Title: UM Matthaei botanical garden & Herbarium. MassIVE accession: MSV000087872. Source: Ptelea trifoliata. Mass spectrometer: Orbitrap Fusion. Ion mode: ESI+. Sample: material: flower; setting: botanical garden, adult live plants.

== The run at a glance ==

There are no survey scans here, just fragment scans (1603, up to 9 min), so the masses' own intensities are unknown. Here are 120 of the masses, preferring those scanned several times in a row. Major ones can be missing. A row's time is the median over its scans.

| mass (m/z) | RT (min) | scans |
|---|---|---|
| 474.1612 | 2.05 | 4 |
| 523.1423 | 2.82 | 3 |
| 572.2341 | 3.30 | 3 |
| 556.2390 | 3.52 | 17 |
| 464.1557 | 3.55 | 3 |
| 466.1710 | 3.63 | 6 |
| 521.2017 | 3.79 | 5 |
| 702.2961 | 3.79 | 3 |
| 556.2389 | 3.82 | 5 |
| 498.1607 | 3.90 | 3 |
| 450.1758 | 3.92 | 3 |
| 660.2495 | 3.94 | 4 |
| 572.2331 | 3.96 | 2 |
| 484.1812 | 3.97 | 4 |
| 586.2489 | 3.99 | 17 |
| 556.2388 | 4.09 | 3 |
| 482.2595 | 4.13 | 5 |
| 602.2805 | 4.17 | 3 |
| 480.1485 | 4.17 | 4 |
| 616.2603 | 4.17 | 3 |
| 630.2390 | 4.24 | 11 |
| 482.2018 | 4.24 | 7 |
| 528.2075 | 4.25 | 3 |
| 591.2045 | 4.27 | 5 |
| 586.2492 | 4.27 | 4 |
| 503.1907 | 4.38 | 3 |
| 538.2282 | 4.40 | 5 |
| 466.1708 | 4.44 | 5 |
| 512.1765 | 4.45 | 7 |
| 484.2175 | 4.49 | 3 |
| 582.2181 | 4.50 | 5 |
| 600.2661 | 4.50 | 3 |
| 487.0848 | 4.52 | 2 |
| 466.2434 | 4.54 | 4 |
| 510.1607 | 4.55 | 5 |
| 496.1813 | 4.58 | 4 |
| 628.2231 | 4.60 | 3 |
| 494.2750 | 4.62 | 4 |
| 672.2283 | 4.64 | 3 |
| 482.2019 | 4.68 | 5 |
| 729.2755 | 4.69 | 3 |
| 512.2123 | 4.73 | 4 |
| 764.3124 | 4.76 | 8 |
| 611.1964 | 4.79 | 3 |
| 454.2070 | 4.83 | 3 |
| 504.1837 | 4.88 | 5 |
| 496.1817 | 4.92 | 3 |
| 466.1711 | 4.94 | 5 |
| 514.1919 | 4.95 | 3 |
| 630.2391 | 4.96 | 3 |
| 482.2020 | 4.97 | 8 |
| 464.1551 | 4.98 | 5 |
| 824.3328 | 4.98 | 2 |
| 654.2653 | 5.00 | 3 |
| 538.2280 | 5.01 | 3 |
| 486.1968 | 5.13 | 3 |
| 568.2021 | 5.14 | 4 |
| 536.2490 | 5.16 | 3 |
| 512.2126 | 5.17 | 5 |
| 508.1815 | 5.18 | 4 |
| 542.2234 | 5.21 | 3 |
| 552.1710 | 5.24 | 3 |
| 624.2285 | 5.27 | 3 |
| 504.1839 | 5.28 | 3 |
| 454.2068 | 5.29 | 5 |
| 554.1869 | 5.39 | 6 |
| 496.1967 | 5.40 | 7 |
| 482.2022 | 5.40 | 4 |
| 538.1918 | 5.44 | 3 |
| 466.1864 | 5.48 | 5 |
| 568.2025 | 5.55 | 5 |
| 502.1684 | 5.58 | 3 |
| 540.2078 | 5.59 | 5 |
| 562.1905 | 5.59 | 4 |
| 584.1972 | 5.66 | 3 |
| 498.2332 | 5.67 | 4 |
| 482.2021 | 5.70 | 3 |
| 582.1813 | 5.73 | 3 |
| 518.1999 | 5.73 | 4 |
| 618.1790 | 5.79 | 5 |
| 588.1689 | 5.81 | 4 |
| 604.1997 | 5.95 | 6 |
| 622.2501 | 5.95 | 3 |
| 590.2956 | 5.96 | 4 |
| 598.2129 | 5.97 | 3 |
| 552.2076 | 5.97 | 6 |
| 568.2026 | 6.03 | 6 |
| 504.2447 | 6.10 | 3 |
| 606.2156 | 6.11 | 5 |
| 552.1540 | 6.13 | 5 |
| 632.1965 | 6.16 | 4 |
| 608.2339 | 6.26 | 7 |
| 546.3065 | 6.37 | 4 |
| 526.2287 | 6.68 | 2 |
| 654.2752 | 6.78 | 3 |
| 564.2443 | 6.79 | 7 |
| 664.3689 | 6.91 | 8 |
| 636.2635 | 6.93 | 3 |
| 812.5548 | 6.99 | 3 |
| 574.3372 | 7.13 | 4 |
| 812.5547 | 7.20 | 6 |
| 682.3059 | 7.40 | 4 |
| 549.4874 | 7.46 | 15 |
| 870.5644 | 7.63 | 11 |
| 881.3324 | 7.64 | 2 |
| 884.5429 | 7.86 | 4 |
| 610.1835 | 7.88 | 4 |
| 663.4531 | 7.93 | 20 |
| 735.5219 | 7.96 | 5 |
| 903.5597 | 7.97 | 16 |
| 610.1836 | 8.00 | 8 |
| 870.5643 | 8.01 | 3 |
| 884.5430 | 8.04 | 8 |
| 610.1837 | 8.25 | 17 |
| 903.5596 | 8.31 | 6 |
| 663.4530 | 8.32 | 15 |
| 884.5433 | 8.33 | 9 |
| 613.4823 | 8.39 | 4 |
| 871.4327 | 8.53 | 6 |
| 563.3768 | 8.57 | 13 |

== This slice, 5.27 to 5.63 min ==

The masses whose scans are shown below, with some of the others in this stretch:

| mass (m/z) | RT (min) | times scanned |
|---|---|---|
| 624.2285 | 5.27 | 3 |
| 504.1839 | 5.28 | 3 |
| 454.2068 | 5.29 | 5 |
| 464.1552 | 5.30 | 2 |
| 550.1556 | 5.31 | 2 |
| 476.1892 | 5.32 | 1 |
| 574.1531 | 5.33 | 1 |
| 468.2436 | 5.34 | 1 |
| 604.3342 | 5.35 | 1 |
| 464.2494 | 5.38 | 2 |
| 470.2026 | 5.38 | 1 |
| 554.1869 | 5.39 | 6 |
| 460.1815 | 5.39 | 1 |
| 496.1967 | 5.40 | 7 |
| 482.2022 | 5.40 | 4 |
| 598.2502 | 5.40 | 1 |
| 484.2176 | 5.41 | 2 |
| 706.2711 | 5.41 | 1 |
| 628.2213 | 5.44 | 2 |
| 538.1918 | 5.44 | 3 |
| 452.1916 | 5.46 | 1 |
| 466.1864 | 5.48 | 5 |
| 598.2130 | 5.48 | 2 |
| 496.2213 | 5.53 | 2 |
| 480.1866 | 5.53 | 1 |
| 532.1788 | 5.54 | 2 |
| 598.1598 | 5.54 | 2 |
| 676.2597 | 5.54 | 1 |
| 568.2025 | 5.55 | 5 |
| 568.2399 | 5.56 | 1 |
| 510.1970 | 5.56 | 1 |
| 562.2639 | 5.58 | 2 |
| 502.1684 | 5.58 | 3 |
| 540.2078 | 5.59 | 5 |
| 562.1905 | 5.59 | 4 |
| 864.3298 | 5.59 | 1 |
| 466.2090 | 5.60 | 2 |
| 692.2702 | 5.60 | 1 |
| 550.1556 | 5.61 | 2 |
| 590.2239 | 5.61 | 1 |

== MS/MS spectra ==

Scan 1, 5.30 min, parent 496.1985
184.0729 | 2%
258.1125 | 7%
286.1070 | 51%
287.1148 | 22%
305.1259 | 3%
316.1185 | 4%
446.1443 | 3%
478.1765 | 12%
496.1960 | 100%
Tentative composition C27H30NO8+. Confidence 0.51.
Annotated peaks:
- 258.1125 = C15H16NO3+
- 286.1070 = C16H16NO4+
- 287.1148 = C16H17NO4+•
- 316.1185 = C17H18NO5+ (C10H12O3 lost)
- 496.1960 = precursor

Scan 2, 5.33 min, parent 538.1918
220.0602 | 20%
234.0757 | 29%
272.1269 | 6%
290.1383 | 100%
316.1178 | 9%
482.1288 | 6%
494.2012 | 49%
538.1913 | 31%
C25H32NO12+; most likely C25H31NO12 as [M+H]+. No structure assigned. Confidence 0.94. Class: Quinolines and derivatives.
Annotated peaks:
- 220.0602 = C11H10NO4+
- 234.0757 = C12H12NO4+
- 272.1269 = C16H18NO3+
- 290.1383 = C16H20NO4+
- 316.1178 = C17H18NO5+
- 482.1288 = C21H24NO12+ (C4H8 lost)
- 494.2012 = C24H32NO10+ (CO2 lost)
- 538.1913 = precursor

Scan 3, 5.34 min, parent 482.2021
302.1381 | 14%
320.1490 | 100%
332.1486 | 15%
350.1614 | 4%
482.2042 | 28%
C23H32NO10+; most likely C23H31NO10 as [M+H]+. No structure assigned. A better scan would help confirm this. Confidence 0.83.
Annotated peaks:
- 302.1381 = C17H20NO4+ (C6H12O6 lost)
- 320.1490 = C17H22NO5+ (C6H10O5 lost)
- 332.1486 = C18H22NO5+ (C5H10O5 lost)
- 350.1614 = C18H24NO6+ (C5H8O4 lost)
- 482.2042 = precursor

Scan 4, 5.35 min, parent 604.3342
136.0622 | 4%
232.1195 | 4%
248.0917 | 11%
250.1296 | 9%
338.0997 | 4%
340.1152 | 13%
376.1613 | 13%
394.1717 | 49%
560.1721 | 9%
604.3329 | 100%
Tentative composition C29H50NO12+. This ion alone may not settle the call. Confidence 0.63.
Annotated peaks:
- 248.0917 = C13H14NO4+
- 250.1296 = C10H20NO6+
- 340.1152 = C16H20O8+•
- 376.1613 = C16H26NO9+
- 394.1717 = C16H28NO10+
- 604.3329 = precursor

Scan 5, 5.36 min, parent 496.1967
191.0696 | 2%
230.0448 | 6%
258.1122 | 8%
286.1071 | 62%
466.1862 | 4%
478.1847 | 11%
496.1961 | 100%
Tentative composition C27H30NO8+. Confidence 0.51.
Annotated peaks:
- 191.0696 = C11H11O3+
- 230.0448 = C12H8NO4+
- 258.1122 = C15H16NO3+
- 286.1071 = C16H16NO4+
- 466.1862 = C26H28NO7+ (CH2O lost)
- 478.1847 = C27H28NO7+ (H2O lost)
- 496.1961 = precursor

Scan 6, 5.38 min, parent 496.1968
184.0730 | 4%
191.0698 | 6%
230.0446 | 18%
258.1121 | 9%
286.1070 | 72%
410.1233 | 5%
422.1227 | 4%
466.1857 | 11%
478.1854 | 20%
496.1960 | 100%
Tentative composition C27H30NO8+. Confidence 0.51.
Annotated peaks:
- 191.0698 = C11H11O3+
- 230.0446 = C12H8NO4+
- 258.1121 = C15H16NO3+
- 286.1070 = C16H16NO4+
- 410.1233 = C22H20NO7+ (C5H10O lost)
- 422.1227 = C23H20NO7+ (C4H10O lost)
- 466.1857 = C26H28NO7+ (CH2O lost)
- 478.1854 = C27H28NO7+ (H2O lost)
- 496.1960 = precursor

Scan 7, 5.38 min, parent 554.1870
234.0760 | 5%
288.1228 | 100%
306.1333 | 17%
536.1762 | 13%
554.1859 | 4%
Composition C25H32NO13+; not identified further. Confidence 1.00.
Annotated peaks:
- 234.0760 = C12H12NO4+
- 288.1228 = C16H18NO4+
- 306.1333 = C16H20NO5+
- 536.1762 = C25H30NO12+ (H2O lost)
- 554.1859 = precursor

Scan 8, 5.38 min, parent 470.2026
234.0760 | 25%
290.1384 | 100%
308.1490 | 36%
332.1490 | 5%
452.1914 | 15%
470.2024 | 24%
Composition C22H32NO10+; not identified further. Confidence 0.99. Class: Quinolines and derivatives.
Annotated peaks:
- 234.0760 = C12H12NO4+
- 290.1384 = C16H20NO4+ (C6H12O6 lost)
- 308.1490 = C16H22NO5+ (C6H10O5 lost)
- 332.1490 = C18H22NO5+ (C4H10O5 lost)
- 452.1914 = C22H30NO9+ (H2O lost)
- 470.2024 = precursor

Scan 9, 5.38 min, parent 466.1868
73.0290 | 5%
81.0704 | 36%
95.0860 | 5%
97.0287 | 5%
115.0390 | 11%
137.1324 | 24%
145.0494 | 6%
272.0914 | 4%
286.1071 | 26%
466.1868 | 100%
Tentative composition C26H28NO7+. Confidence 0.58.
Annotated peaks:
- 73.0290 = C3H5O2+
- 81.0704 = C6H9+
- 95.0860 = C7H11+
- 97.0287 = C5H5O2+
- 115.0390 = C5H7O3+
- 137.1324 = C10H17+
- 145.0494 = C6H9O4+
- 272.0914 = C15H14NO4+ (C11H14O3 lost)
- 286.1071 = C16H16NO4+ (C10H12O3 lost)
- 466.1868 = precursor

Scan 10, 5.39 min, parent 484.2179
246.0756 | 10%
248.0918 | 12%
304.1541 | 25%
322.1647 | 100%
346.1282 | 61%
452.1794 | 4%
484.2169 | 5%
Tentative composition C23H34NO10+. Confidence 0.57.
Annotated peaks:
- 246.0756 = C13H12NO4+
- 248.0918 = C13H14NO4+
- 304.1541 = C17H22NO4+ (C6H12O6 lost)
- 322.1647 = C17H24NO5+ (C6H10O5 lost)
- 484.2169 = precursor

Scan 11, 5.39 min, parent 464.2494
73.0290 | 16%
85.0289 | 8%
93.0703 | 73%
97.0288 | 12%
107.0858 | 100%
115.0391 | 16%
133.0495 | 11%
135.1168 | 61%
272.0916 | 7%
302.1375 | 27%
[M+NH4]+ of C21H34O10; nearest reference CC1(C)C2CC=C(COC3OC(COC4OCC(O)(CO)C4O)C(O)C(O)C3O)C1C2, or a close isomer. Ambiguous: [(1S,5R)-6,6-Dimethylbicyclo[3.1.1]hept-2-en-2-yl]methyl 6-O-alpha-L-arabinopyranosyl-beta-D-glucopyranoside (CC1(C)C2CC=C(COC3OC(COC4OCC(O)C(O)C4O)C(O)C(O)C3O)C1C2) fits too. Compound class: Lipids and lipid-like molecules / Prenol lipids.
Annotated peaks:
- 73.0290 = C3H5O2+
- 85.0289 = C4H5O2+
- 93.0703 = C7H9+
- 97.0288 = C5H5O2+
- 107.0858 = C8H11+
- 115.0391 = C5H7O3+
- 133.0495 = C5H9O4+
- 135.1168 = C10H15+

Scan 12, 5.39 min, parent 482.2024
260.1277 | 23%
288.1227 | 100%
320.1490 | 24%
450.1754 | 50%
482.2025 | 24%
C23H32NO10+; most likely C23H31NO10 as [M+H]+. No structure assigned. Confidence 0.89. Class: Quinolines and derivatives.
Annotated peaks:
- 260.1277 = C15H18NO3+
- 288.1227 = C16H18NO4+ (C7H14O6 lost)
- 320.1490 = C17H22NO5+ (C6H10O5 lost)
- 450.1754 = C22H28NO9+ (CH4O lost)
- 482.2025 = precursor

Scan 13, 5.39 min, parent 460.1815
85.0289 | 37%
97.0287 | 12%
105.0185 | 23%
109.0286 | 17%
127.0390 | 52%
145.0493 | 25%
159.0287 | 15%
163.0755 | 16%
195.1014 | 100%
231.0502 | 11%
C20H30NO11+; most likely C20H26O11 as [M+NH4]+. No structure assigned. Confidence 0.99.
Candidates for C20H26O11 [M+NH4]+, with the chance of each:
- C=CCc1cc(OC)c(OC2OC(COC(=O)CC(=O)O)C(O)C(O)C2O)c(OC)c1 (in silico) (0.11)
- not listed (0.89)
Annotated peaks:
- 85.0289 = C4H5O2+
- 97.0287 = C5H5O2+
- 105.0185 = C3H5O4+
- 109.0286 = C6H5O2+
- 127.0390 = C6H7O3+
- 145.0493 = C6H9O4+
- 159.0287 = C6H7O5+
- 163.0755 = C10H11O2+
- 195.1014 = C11H15O3+
- 231.0502 = C9H11O7+

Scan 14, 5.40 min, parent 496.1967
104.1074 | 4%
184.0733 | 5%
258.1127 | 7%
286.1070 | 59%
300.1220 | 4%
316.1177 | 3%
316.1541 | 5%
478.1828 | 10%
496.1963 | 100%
Tentative composition C27H30NO8+. Confidence 0.51.
Annotated peaks:
- 104.1074 = C5H14NO+
- 258.1127 = C15H16NO3+
- 286.1070 = C16H16NO4+
- 300.1220 = C17H18NO4+ (C10H12O4 lost)
- 316.1177 = C17H18NO5+ (C10H12O3 lost)
- 316.1541 = C18H22NO4+ (C9H8O4 lost)
- 496.1963 = precursor

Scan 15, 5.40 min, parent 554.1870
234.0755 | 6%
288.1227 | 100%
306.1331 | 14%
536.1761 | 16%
Composition C25H32NO13+; not identified further. Confidence 1.00.
Annotated peaks:
- 234.0755 = C12H12NO4+
- 288.1227 = C16H18NO4+
- 306.1331 = C16H20NO5+
- 536.1761 = C25H30NO12+ (H2O lost)

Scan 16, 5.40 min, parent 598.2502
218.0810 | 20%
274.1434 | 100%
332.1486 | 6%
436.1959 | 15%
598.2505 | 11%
Tentative composition C28H40NO13+. Confidence 0.79.
Annotated peaks:
- 218.0810 = C12H12NO3+
- 274.1434 = C16H20NO3+
- 332.1486 = C18H22NO5+
- 436.1959 = C22H30NO8+ (C6H10O5 lost)
- 598.2505 = precursor

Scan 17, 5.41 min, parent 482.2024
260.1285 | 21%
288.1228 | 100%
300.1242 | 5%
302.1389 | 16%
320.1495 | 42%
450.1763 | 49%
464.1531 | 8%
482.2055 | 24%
C23H32NO10+; most likely C23H31NO10 as [M+H]+. No structure assigned. Confidence 0.89. Class: Quinolines and derivatives.
Annotated peaks:
- 260.1285 = C15H18NO3+
- 288.1228 = C16H18NO4+ (C7H14O6 lost)
- 300.1242 = C17H18NO4+ (C6H14O6 lost)
- 302.1389 = C17H20NO4+ (C6H12O6 lost)
- 320.1495 = C17H22NO5+ (C6H10O5 lost)
- 450.1763 = C22H28NO9+ (CH4O lost)
- 482.2055 = precursor

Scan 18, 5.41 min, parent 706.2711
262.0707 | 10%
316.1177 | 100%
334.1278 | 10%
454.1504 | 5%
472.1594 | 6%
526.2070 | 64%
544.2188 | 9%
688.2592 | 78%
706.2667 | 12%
C34H44NO15+; most likely C34H43NO15 as [M+H]+. No structure assigned. A better scan would help confirm this. Confidence 0.83.
Annotated peaks:
- 262.0707 = C13H12NO5+
- 316.1177 = C17H18NO5+
- 334.1278 = C17H20NO6+
- 454.1504 = C24H24NO8+
- 472.1594 = C24H26NO9+
- 526.2070 = C28H32NO9+ (C6H12O6 lost)
- 544.2188 = C28H34NO10+ (C6H10O5 lost)
- 688.2592 = C34H42NO14+ (H2O lost)
- 706.2667 = precursor

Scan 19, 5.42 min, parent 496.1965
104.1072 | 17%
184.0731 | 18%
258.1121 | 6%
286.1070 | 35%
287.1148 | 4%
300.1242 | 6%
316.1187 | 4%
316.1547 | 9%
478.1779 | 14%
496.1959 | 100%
Formula candidates: C27H30NO8+ 0.86. Under C27H30NO8+: fragments: 316.1547 C18H22NO4+, 316.1187 C17H18NO5+, 300.1242 C17H18NO4+, 286.1070 C16H16NO4+, 258.1121 C15H16NO3+, 104.1072 C5H14NO+.

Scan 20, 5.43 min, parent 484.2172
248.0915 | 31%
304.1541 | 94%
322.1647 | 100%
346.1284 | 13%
Tentative composition C23H34NO10+. Confidence 0.57.
Annotated peaks:
- 248.0915 = C13H14NO4+
- 304.1541 = C17H22NO4+ (C6H12O6 lost)
- 322.1647 = C17H24NO5+ (C6H10O5 lost)

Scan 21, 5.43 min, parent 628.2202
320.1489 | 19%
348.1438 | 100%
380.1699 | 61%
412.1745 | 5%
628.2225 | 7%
Formula candidates: C32H38NO10S+ 0.21; C35H34NO10+ 0.08.

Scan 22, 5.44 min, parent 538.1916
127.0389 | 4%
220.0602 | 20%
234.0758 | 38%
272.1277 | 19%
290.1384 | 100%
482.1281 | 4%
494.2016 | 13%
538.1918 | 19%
C25H32NO12+; most likely C25H31NO12 as [M+H]+. No structure assigned. Confidence 0.95. Class: Quinolines and derivatives.
Annotated peaks:
- 127.0389 = C6H7O3+
- 220.0602 = C11H10NO4+
- 234.0758 = C12H12NO4+
- 272.1277 = C16H18NO3+
- 290.1384 = C16H20NO4+
- 482.1281 = C21H24NO12+ (C4H8 lost)
- 494.2016 = C24H32NO10+ (CO2 lost)
- 538.1918 = precursor

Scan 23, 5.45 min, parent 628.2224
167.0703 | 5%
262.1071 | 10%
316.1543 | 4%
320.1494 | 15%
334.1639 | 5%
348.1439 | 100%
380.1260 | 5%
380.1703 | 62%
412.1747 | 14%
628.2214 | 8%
Formula candidates: C28H38NO15+ 0.55. The first would be C28H34O15 as [M+NH4]+. Under C28H38NO15+: fragments: 412.1747 C23H26NO6+, 380.1703 C19H26NO7+, 348.1439 C18H22NO6+, 334.1639 C18H24NO5+, 320.1494 C17H22NO5+, 316.1543 C18H22NO4+, 262.1071 C14H16NO4+, 167.0703 C9H11O3+.

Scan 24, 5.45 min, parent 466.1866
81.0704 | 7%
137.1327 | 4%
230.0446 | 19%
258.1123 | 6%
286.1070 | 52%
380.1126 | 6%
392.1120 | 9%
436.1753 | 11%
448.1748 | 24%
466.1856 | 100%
Composition C26H28NO7+; not identified further. Confidence 0.93.
Annotated peaks:
- 81.0704 = C6H9+
- 137.1327 = C10H17+
- 230.0446 = C12H8NO4+
- 258.1123 = C15H16NO3+
- 286.1070 = C16H16NO4+ (C10H12O3 lost)
- 380.1126 = C21H18NO6+ (C5H10O lost)
- 392.1120 = C22H18NO6+ (C4H10O lost)
- 436.1753 = C25H26NO6+ (CH2O lost)
- 448.1748 = C26H26NO6+ (H2O lost)
- 466.1856 = precursor

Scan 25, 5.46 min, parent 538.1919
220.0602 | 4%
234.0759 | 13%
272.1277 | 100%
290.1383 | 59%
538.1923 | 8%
Composition C25H32NO12+; not identified further. Confidence 0.98. Class: Quinolines and derivatives.
Annotated peaks:
- 220.0602 = C11H10NO4+
- 234.0759 = C12H12NO4+
- 272.1277 = C16H18NO3+
- 290.1383 = C16H20NO4+
- 538.1923 = precursor

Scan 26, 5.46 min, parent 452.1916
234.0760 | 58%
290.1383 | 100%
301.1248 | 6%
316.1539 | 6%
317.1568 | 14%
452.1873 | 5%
Tentative composition C22H30NO9+. Confidence 0.79.
Annotated peaks:
- 234.0760 = C12H12NO4+
- 290.1383 = C16H20NO4+ (C6H10O5 lost)
- 316.1539 = C18H22NO4+ (C4H8O5 lost)
- 452.1873 = precursor

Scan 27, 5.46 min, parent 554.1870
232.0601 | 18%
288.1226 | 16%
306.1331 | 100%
C25H32NO13+; most likely C25H31NO13 as [M+H]+. No structure assigned. Confidence 0.86.
Annotated peaks:
- 232.0601 = C12H10NO4+
- 288.1226 = C16H18NO4+
- 306.1331 = C16H20NO5+

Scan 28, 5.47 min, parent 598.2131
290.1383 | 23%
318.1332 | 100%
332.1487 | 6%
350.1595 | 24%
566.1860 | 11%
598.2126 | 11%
Tentative composition C27H36NO14+. Confidence 0.58.
Annotated peaks:
- 290.1383 = C16H20NO4+
- 318.1332 = C17H20NO5+
- 332.1487 = C18H22NO5+
- 350.1595 = C18H24NO6+
- 566.1860 = C26H32NO13+ (CH4O lost)
- 598.2126 = precursor

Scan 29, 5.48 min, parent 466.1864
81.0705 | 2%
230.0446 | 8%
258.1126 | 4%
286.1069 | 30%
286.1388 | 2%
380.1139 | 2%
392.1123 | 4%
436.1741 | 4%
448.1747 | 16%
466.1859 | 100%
Composition C26H28NO7+; not identified further. Confidence 0.93.
Annotated peaks:
- 81.0705 = C6H9+
- 230.0446 = C12H8NO4+
- 258.1126 = C15H16NO3+
- 286.1069 = C16H16NO4+ (C10H12O3 lost)
- 380.1139 = C21H18NO6+ (C5H10O lost)
- 392.1123 = C22H18NO6+ (C4H10O lost)
- 436.1741 = C25H26NO6+ (CH2O lost)
- 448.1747 = C26H26NO6+ (H2O lost)
- 466.1859 = precursor

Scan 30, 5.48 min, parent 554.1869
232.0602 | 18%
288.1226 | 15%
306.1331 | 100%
C25H32NO13+; most likely C25H31NO13 as [M+H]+. No structure assigned. Confidence 0.86.
Annotated peaks:
- 232.0602 = C12H10NO4+
- 288.1226 = C16H18NO4+
- 306.1331 = C16H20NO5+

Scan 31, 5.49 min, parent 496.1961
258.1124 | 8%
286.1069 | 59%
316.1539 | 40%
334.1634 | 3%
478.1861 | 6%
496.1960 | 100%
Tentative composition C27H30NO8+. Confidence 0.51.
Annotated peaks:
- 258.1124 = C15H16NO3+
- 286.1069 = C16H16NO4+
- 316.1539 = C18H22NO4+ (C9H8O4 lost)
- 334.1634 = C18H24NO5+ (C9H6O3 lost)
- 478.1861 = C27H28NO7+ (H2O lost)
- 496.1960 = precursor

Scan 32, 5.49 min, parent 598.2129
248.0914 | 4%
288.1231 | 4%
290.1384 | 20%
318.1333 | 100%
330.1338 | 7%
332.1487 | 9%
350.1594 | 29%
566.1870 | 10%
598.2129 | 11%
Tentative composition C27H36NO14+. Confidence 0.58.
Annotated peaks:
- 248.0914 = C13H14NO4+
- 288.1231 = C16H18NO4+
- 290.1384 = C16H20NO4+
- 318.1333 = C17H20NO5+
- 330.1338 = C18H20NO5+
- 332.1487 = C18H22NO5+
- 350.1594 = C18H24NO6+
- 566.1870 = C26H32NO13+ (CH4O lost)
- 598.2129 = precursor

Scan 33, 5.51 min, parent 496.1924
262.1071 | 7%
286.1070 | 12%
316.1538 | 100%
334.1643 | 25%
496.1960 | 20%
Formula candidates: C22H30N3O10+ 0.30.

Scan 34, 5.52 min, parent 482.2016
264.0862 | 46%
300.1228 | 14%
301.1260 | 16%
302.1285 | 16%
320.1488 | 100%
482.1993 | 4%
C23H32NO10+; most likely C23H31NO10 as [M+H]+. No structure assigned. A better scan would help confirm this. Confidence 0.90.
Annotated peaks:
- 264.0862 = C13H14NO5+
- 300.1228 = C17H18NO4+ (C6H14O6 lost)
- 320.1488 = C17H22NO5+ (C6H10O5 lost)
- 482.1993 = precursor

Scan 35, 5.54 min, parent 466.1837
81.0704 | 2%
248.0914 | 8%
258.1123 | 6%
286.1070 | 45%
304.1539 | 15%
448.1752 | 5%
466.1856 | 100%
Tentative composition C26H28NO7+. A better scan would help confirm this. Confidence 0.87.
Annotated peaks:
- 81.0704 = C6H9+
- 248.0914 = C13H14NO4+
- 258.1123 = C15H16NO3+
- 286.1070 = C16H16NO4+ (C10H12O3 lost)
- 304.1539 = C17H22NO4+ (C9H6O3 lost)
- 448.1752 = C26H26NO6+ (H2O lost)
- 466.1856 = precursor

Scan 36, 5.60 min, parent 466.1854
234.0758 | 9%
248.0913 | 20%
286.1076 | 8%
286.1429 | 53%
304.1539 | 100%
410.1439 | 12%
Tentative composition C26H28NO7+. A better scan would help confirm this. Confidence 0.86.
Annotated peaks:
- 234.0758 = C12H12NO4+
- 248.0913 = C13H14NO4+
- 286.1076 = C16H16NO4+ (C10H12O3 lost)
- 286.1429 = C17H20NO3+ (C9H8O4 lost)
- 304.1539 = C17H22NO4+ (C9H6O3 lost)

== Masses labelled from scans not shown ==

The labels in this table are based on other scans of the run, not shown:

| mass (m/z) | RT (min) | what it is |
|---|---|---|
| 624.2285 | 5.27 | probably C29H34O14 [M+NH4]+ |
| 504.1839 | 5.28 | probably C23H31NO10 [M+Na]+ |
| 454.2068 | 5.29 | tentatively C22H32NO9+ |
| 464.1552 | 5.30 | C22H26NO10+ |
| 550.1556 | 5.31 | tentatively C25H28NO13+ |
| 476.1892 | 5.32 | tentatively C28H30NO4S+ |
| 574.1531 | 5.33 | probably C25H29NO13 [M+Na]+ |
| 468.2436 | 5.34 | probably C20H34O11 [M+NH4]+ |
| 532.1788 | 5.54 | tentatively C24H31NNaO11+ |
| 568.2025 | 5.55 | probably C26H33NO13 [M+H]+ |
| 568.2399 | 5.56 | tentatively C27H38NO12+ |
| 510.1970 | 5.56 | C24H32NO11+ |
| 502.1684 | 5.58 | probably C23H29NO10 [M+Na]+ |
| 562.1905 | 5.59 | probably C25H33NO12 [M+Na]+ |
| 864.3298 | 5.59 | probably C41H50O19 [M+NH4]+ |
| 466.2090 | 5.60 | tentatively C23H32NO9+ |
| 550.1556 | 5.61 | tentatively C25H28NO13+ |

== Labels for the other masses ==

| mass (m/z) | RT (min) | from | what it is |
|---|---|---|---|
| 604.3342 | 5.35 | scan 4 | tentatively C29H50NO12+ |
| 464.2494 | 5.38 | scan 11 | tentatively CC1(C)C2CC=C(COC3OC(COC4OCC(O)(CO)C4O)C(O)C(O)C3O)C1C2 or an isomer, C21H34O10 [M+NH4]+ |
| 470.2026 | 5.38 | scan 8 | C22H32NO10+ |
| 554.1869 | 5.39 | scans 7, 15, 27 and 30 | probably C25H31NO13 [M+H]+ |
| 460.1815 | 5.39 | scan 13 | probably C20H26O11 [M+NH4]+ |
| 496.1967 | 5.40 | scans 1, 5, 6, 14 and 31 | tentatively C27H30NO8+ |
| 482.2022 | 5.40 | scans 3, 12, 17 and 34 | probably C23H31NO10 [M+H]+ |
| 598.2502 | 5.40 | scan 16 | tentatively C28H40NO13+ |
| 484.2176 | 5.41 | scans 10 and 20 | tentatively C23H34NO10+ |
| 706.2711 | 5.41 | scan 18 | probably C34H43NO15 [M+H]+ |
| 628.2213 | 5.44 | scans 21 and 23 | unknown |
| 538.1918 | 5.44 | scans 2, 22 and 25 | probably C25H31NO12 [M+H]+ |
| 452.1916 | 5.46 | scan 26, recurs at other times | tentatively C22H30NO9+ (perhaps background, or a peak's tail) |
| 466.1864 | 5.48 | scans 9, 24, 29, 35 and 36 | tentatively C26H28NO7+ |
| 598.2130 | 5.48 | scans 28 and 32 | tentatively C27H36NO14+ |
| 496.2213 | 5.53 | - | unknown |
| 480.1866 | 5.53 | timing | probably [M+H]+ of the molecule that gives 502.1684 (C23H29NO10) |
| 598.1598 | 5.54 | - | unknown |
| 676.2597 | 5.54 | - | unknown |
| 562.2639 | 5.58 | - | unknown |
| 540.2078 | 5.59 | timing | probably [M+H]+ of the molecule that gives 562.1905 (C25H33NO12) |
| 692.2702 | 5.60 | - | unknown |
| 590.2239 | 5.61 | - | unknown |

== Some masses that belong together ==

- At 5.58 min, 2 masses probably come from one molecule, C23H29NO10: 502.1684 [M+Na]+ and 480.1866 [M+H]+.
- At 5.59 min, 2 masses probably come from one molecule, C25H33NO12: 562.1905 [M+Na]+ and 540.2078 [M+H]+.